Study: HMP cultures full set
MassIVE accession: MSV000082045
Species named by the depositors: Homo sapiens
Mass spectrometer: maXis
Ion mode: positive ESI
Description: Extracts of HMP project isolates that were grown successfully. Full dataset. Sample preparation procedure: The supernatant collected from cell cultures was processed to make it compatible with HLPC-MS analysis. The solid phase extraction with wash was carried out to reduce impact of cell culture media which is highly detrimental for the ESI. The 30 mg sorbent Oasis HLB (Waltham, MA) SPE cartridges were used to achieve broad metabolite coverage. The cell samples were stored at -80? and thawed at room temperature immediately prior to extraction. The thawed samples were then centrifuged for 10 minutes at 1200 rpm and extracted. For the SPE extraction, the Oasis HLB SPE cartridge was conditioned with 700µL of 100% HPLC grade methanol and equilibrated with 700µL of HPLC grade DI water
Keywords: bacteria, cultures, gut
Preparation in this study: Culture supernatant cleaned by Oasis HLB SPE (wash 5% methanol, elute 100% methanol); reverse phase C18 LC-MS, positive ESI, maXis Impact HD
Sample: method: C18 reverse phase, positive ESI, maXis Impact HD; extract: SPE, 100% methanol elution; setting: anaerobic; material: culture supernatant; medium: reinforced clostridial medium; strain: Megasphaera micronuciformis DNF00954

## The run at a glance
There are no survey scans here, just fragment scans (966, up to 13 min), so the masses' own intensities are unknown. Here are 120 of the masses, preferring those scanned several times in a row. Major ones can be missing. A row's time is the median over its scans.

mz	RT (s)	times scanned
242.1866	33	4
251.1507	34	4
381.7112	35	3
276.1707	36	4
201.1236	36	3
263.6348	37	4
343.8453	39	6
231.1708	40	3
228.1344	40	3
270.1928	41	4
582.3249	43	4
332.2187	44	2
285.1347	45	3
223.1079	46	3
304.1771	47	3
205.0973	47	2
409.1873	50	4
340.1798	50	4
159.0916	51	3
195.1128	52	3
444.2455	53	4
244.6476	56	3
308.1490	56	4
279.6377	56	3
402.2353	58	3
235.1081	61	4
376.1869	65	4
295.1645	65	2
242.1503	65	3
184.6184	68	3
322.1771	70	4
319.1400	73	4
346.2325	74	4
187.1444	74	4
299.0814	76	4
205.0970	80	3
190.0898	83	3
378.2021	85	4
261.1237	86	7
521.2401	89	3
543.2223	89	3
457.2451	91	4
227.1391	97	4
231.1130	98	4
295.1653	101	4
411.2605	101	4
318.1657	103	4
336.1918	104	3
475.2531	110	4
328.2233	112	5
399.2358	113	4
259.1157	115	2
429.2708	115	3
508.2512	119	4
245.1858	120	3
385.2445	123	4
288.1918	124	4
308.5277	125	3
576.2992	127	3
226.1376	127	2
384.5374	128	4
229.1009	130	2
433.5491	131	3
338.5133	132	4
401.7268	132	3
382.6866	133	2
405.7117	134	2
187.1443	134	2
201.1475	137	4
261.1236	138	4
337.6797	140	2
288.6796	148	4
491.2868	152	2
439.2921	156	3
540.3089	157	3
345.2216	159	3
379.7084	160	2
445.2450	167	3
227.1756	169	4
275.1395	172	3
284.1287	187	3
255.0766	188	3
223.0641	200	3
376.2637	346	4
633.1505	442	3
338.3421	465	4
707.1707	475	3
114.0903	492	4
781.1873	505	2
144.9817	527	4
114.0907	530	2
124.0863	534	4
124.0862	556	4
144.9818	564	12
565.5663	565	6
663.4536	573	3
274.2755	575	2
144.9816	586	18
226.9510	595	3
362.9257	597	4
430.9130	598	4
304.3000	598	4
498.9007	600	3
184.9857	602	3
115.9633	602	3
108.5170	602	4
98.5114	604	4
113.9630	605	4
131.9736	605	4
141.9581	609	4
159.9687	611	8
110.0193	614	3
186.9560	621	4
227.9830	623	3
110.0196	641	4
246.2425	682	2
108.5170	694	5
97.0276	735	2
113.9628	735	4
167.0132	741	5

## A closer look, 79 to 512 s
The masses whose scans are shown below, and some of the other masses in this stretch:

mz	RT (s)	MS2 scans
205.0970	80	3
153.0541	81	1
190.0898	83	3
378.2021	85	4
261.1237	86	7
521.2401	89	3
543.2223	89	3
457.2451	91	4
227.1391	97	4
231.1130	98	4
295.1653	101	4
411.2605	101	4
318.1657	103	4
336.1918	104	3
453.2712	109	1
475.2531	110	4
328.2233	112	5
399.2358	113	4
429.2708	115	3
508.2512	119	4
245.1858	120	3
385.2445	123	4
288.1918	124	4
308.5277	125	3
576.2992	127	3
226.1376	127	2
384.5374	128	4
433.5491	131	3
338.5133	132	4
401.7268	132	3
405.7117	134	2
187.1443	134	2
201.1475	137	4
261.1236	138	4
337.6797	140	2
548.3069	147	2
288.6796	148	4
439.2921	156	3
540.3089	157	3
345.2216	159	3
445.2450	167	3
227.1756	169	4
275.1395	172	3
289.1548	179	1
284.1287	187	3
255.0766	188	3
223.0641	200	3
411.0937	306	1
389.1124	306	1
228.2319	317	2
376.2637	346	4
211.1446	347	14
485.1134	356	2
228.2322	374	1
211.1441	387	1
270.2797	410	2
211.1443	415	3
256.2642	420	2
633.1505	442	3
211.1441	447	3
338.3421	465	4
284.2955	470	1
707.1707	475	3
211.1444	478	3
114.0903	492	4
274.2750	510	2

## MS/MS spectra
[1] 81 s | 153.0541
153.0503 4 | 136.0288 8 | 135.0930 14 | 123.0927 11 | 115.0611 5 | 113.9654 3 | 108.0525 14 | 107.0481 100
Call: Likely formula C8H8O3 ([M+H]+, ion C8H9O3+).
Ranked candidates for C8H8O3 [M+H]+:
2-Hydroxyphenylacetic acid, O=C(O)Cc1ccccc1O (34%)
4-hydroxyphenylacetic acid, O=C(O)Cc1ccc(O)cc1 (4%)
3-Hydroxyphenylacetic acid, O=C(O)Cc1cccc(O)c1 (3%)
none of these (59%)

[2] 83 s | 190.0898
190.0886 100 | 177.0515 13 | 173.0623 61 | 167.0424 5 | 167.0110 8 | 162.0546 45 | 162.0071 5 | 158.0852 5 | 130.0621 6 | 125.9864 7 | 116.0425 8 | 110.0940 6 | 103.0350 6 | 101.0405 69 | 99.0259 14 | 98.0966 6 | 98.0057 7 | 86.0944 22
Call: Peaks explained: 173.0623 C8H13O2S+, 101.0405 C5H9S+, 99.0259 C5H7S+, 98.0966 C6H12N+, 98.0057 C4H4NS+. The ion is C8H16NO2S+. Likely class: Carboxylic acids and derivatives.

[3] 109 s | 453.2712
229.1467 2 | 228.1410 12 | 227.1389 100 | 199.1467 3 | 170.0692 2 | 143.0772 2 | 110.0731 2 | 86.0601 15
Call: Peaks explained: 227.1389 C11H19N2O3+, 86.0601 C4H8NO+. The ion is C22H37N4O6+. Likely class: Carboxylic acids and derivatives.

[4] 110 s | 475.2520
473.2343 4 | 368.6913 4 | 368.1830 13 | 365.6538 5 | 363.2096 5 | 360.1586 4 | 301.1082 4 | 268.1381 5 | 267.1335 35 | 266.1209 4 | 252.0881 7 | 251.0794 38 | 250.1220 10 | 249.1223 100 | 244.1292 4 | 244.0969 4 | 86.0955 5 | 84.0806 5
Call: The ion is C22H36N4NaO6+.

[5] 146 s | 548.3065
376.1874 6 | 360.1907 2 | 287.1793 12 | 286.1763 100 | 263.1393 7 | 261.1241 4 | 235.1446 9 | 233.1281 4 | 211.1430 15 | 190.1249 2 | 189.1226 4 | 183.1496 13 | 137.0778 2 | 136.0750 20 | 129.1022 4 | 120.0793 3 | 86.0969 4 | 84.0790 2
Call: Assigned product ions: 286.1763 C13H24N3O4+, 263.1393 C14H19N2O3+, 235.1446 C13H19N2O2+, 211.1430 C11H19N2O2+, 183.1496 C10H19N2O+, 136.0750 C8H10NO+. Likely formula C27H41N5O7 ([M+H]+, ion C27H42N5O7+). Likely class: Polypeptides.
Ranked candidates for C27H41N5O7 [M+H]+:
CC(C)CC(NC(=O)C1CCCN1C(=O)C(NC(=O)C(N)Cc1ccc(O)cc1)C(C)C)C(=O)NCC(=O)O (in silico) (10%)
CCC(C)C(NC(=O)C1CCCN1C(=O)C(NC(=O)C(N)Cc1ccc(O)cc1)C(C)C)C(=O)NCC(=O)O (in silico) (5%)
none of these (85%)

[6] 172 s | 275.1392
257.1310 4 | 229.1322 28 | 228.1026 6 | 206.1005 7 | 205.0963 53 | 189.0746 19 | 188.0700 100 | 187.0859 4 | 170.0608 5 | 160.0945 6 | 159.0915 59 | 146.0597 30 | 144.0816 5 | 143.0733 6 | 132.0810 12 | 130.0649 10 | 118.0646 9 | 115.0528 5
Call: Likely formula C15H18N2O3 ([M+H]+, ion C15H19N2O3+). Likely class: Carboxylic acids and derivatives.
Ranked candidates for C15H18N2O3 [M+H]+:
3-(1H-indol-3-yl)-2-(2-methylpropanamido)propanoic acid, CC(C)C(=O)NC(Cc1c[nH]c2ccccc12)C(=O)O (7%)
C4:0 N-Acyl Tryptophan, CCCC(=O)NC(Cc1c[nH]c2ccccc12)C(=O)O (in silico) (5%)
none of these (88%)

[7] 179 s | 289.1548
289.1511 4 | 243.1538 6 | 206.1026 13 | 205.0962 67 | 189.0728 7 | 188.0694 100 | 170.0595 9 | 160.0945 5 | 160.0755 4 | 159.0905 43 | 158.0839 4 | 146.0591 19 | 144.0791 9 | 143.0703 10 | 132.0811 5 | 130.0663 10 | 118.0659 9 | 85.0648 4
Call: Tentative: Trp-C5:0 (C16H20N2O3, [M+H]+), CCCCC(=O)NC(Cc1c[nH]c2ccccc12)C(=O)O, or a close isomer.

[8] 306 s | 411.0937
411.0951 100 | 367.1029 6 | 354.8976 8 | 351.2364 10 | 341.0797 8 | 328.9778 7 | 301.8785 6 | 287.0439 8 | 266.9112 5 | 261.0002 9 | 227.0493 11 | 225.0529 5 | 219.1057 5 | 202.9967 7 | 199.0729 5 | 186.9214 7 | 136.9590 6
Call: Tentative composition C20H15F3N2NaO3+. This ion alone may not settle the call.

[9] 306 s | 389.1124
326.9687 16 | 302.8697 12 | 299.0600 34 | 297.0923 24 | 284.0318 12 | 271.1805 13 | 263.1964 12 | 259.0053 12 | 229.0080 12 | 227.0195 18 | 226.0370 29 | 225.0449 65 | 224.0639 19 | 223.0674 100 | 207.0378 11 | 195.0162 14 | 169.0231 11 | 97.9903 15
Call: Tentative composition C20H16F3N2O3+. This scan alone may not settle the call.

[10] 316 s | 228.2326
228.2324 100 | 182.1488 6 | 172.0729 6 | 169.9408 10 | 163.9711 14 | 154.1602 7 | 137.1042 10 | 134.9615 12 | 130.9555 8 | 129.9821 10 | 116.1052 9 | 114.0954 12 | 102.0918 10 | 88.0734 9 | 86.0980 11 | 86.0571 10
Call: The ion is C14H30NO+. This scan alone may not settle the call.

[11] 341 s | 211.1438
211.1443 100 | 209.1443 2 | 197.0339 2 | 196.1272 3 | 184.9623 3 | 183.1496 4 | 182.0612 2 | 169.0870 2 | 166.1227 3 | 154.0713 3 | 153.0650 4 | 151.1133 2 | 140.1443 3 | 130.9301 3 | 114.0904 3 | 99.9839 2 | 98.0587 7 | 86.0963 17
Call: Assigned ions: 183.1496 C10H19N2O+, 166.1227 C10H16NO+, 153.0650 C7H9N2O2+, 114.0904 C6H12NO+, 98.0587 C5H8NO+, 86.0963 C5H12N+. Likely formula C11H18N2O2 ([M+H]+, ion C11H19N2O2+). Likely class: Carboxylic acids and derivatives.
Ranked candidates for C11H18N2O2 [M+H]+:
Cyclo(proline-leucine), CC(C)CC1NC(=O)C2CCCN2C1=O (22%)
CCCCC1NC(=O)C2CCCN2C1=O (5%)
none of these (73%)

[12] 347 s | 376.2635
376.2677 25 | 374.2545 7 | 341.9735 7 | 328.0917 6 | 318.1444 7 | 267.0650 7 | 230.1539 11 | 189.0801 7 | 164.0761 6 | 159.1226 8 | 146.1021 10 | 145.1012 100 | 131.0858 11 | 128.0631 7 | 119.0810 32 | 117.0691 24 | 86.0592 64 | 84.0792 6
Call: Likely formula C26H33NO ([M+H]+, ion C26H34NO+). This scan alone may not settle the call.

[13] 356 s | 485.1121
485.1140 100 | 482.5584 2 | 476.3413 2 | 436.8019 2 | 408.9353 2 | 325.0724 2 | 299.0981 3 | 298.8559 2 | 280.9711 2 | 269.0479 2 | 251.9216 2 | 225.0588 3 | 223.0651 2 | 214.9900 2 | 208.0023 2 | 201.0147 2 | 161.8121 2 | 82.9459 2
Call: Tentative composition C23H21F3N2NaO3S+. This ion alone may not settle the call.

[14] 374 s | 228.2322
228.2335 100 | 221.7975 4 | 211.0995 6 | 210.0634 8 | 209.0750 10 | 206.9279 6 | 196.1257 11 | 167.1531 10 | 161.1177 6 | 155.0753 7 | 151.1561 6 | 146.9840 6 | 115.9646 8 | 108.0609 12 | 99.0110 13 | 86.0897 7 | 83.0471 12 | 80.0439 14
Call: Tentative composition C14H30NO+. This scan alone may not settle the call.

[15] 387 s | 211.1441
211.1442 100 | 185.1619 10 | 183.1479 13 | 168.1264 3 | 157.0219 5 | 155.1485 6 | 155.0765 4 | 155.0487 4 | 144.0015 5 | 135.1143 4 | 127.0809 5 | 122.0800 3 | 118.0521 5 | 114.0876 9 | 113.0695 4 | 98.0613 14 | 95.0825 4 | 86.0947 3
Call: Assigned ions: 183.1479 C10H19N2O+, 113.0695 C5H9N2O+. The ion is C11H19N2O2+.

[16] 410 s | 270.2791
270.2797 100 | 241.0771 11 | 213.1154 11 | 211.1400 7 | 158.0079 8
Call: Tentative composition C17H36NO+.

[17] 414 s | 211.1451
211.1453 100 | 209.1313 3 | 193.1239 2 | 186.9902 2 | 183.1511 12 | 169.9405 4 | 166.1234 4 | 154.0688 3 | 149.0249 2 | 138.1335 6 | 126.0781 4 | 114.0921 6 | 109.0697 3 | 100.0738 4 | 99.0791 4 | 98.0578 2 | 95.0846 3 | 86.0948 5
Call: Assigned product ions: 166.1234 C10H16NO+, 114.0921 C6H12NO+, 99.0791 C6H11O+, 95.0846 C7H11+. The ion is C11H19N2O2+.

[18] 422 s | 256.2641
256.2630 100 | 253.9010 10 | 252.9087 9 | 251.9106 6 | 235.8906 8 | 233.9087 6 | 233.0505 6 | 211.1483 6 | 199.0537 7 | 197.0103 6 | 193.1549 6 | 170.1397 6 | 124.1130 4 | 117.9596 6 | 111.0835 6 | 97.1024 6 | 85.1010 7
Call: Tentative composition C16H34NO+. This scan alone may not settle the call.

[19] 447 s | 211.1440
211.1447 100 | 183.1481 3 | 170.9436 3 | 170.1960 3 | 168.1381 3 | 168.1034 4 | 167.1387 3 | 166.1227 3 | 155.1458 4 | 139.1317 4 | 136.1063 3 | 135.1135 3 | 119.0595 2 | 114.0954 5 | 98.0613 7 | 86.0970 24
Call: Likely formula C11H18N2O2 ([M+H]+, ion C11H19N2O2+). Likely class: Carboxylic acids and derivatives.
Ranked candidates for C11H18N2O2 [M+H]+:
Cyclo(proline-leucine), CC(C)CC1NC(=O)C2CCCN2C1=O (27%)
CCCCC1NC(=O)C2CCCN2C1=O (6%)
none of these (67%)

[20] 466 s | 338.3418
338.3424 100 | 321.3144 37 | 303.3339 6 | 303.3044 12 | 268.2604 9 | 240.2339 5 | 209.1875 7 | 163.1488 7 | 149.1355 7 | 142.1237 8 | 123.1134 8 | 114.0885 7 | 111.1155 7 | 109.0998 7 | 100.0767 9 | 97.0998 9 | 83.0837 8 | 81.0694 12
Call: Tentative composition C22H44NO+. This scan alone may not settle the call.

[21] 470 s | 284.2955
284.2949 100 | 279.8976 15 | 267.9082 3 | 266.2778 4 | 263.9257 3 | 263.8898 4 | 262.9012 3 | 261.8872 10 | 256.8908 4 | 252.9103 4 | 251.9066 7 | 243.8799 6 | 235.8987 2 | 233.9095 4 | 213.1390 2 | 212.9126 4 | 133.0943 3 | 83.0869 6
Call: Tentative composition C18H38NO+.

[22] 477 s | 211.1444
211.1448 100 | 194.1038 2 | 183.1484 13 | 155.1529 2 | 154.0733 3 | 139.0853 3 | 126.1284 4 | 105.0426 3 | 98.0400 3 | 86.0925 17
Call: Likely formula C11H18N2O2 ([M+H]+, ion C11H19N2O2+).
Ranked candidates for C11H18N2O2 [M+H]+:
Cyclo(proline-leucine), CC(C)CC1NC(=O)C2CCCN2C1=O (34%)
none of these (66%)

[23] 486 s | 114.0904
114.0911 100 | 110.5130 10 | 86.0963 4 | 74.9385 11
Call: The ion is C6H12NO+. This scan alone may not settle the call.

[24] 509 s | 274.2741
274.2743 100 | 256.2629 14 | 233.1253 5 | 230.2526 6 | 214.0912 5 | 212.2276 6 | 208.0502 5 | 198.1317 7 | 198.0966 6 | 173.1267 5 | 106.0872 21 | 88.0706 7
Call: [M+H]+ of C16H35NO2; a weak lead is Lauryldiethanolamine, CCCCCCCCCCCCN(CCO)CCO or something close to it.

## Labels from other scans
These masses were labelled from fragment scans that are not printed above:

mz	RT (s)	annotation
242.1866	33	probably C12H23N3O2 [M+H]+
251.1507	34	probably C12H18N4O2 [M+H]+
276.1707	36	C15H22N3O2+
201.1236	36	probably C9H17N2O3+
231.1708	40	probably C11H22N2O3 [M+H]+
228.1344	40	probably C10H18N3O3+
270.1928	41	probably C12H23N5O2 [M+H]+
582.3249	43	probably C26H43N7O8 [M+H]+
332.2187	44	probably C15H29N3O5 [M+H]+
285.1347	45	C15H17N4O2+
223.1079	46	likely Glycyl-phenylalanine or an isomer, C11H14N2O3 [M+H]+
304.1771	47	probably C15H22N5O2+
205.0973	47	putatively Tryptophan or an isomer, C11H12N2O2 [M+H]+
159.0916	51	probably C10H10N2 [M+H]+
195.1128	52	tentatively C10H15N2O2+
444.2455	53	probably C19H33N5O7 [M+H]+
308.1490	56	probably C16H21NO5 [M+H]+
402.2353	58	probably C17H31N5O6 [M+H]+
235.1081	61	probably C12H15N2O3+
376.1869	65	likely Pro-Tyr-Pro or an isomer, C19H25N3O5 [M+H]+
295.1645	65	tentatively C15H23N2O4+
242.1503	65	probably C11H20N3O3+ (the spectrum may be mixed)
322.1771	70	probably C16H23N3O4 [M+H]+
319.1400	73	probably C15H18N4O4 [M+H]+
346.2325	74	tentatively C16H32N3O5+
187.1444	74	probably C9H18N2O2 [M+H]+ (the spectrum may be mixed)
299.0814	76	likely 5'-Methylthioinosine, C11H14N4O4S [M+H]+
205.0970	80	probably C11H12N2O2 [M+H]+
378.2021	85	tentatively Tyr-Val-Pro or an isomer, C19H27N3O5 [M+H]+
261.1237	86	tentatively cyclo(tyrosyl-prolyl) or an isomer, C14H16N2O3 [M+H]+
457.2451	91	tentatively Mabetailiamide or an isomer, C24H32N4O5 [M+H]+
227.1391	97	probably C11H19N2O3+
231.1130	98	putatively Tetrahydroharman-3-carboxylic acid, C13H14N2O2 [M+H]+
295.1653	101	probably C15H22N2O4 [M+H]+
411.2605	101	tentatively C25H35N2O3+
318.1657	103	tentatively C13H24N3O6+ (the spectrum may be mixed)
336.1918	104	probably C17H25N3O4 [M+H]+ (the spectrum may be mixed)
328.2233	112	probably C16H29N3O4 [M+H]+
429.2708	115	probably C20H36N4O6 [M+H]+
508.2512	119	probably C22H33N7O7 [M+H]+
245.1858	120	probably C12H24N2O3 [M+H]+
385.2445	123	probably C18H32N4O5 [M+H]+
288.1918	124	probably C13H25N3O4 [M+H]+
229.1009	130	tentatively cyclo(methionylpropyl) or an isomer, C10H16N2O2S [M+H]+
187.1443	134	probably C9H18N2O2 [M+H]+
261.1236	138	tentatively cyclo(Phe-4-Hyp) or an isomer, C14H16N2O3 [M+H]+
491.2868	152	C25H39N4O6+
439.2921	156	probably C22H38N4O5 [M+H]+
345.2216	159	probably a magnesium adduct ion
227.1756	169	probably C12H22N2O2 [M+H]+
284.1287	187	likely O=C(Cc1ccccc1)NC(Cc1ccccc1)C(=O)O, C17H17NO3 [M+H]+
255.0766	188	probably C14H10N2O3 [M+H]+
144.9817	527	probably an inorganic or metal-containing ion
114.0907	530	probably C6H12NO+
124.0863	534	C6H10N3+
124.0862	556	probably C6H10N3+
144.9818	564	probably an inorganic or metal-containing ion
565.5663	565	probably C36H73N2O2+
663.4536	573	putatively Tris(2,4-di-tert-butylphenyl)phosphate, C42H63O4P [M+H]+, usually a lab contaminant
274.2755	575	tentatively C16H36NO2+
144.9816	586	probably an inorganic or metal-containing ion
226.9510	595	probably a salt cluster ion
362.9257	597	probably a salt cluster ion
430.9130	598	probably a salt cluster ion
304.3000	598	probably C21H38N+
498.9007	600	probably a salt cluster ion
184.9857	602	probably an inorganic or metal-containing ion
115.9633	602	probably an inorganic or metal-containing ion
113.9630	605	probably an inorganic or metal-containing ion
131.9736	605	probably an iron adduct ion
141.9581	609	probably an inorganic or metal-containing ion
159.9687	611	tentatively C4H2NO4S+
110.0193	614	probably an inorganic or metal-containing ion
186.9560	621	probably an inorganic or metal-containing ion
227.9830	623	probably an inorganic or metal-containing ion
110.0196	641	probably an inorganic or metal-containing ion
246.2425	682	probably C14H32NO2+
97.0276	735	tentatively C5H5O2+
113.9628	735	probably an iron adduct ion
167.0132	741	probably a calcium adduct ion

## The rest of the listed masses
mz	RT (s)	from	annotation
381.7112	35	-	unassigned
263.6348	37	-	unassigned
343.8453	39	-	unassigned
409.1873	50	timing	probably [2M+H]+ of the molecule that gives 205.0973 (putatively Tryptophan or an isomer)
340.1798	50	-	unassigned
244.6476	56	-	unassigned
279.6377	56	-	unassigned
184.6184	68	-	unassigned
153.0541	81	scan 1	probably C8H8O3 [M+H]+
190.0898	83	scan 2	C8H16NO2S+
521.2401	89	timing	probably [2M+H]+ of the molecule that gives 261.1237 (tentatively cyclo(tyrosyl-prolyl) or an isomer)
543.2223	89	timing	probably [2M+Na]+ of the molecule that gives 261.1237 (tentatively cyclo(tyrosyl-prolyl) or an isomer)
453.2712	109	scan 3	C22H37N4O6+
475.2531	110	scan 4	C22H36N4NaO6+
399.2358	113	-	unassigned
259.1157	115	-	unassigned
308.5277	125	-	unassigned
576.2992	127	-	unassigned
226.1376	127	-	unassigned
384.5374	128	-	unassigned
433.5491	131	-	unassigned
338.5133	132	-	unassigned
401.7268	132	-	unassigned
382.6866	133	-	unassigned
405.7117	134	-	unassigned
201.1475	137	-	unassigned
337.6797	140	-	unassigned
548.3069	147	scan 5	probably C27H41N5O7 [M+H]+
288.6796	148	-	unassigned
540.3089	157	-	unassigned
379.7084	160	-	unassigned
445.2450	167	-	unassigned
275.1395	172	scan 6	probably C15H18N2O3 [M+H]+
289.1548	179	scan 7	tentatively Trp-C5:0 or an isomer, C16H20N2O3 [M+H]+
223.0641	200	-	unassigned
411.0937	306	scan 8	tentatively C20H15F3N2NaO3+
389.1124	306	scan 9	tentatively C20H16F3N2O3+
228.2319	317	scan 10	probably C14H30NO+
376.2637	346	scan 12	probably C26H33NO [M+H]+
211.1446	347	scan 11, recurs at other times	probably C11H18N2O2 [M+H]+ (perhaps background, or a peak's tail)
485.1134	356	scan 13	tentatively C23H21F3N2NaO3S+
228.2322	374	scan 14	tentatively C14H30NO+
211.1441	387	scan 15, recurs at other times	probably C11H19N2O2+ (perhaps background, or a peak's tail)
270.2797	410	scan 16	tentatively C17H36NO+
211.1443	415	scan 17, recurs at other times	probably C11H19N2O2+ (perhaps background, or a peak's tail)
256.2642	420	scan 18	tentatively C16H34NO+
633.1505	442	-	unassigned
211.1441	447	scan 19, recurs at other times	probably C11H18N2O2 [M+H]+ (perhaps background, or a peak's tail)
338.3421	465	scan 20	tentatively C22H44NO+
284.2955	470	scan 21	tentatively C18H38NO+
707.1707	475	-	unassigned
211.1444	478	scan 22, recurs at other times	probably C11H18N2O2 [M+H]+ (perhaps background, or a peak's tail)
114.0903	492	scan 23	probably C6H12NO+
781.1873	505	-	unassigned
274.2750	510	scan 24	tentatively Lauryldiethanolamine or an isomer, C16H35NO2 [M+H]+, usually a lab contaminant
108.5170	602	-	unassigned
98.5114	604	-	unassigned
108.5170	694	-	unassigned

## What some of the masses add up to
- At 47 s, 2 masses probably come from one molecule, putatively Tryptophan or an isomer (C11H12N2O2): 205.0973 [M+H]+ and 409.1873 [2M+H]+.
- At 86 s, 3 masses probably come from one molecule, tentatively cyclo(tyrosyl-prolyl) or an isomer (C14H16N2O3): 261.1237 [M+H]+, 521.2401 [2M+H]+ and 543.2223 [2M+Na]+.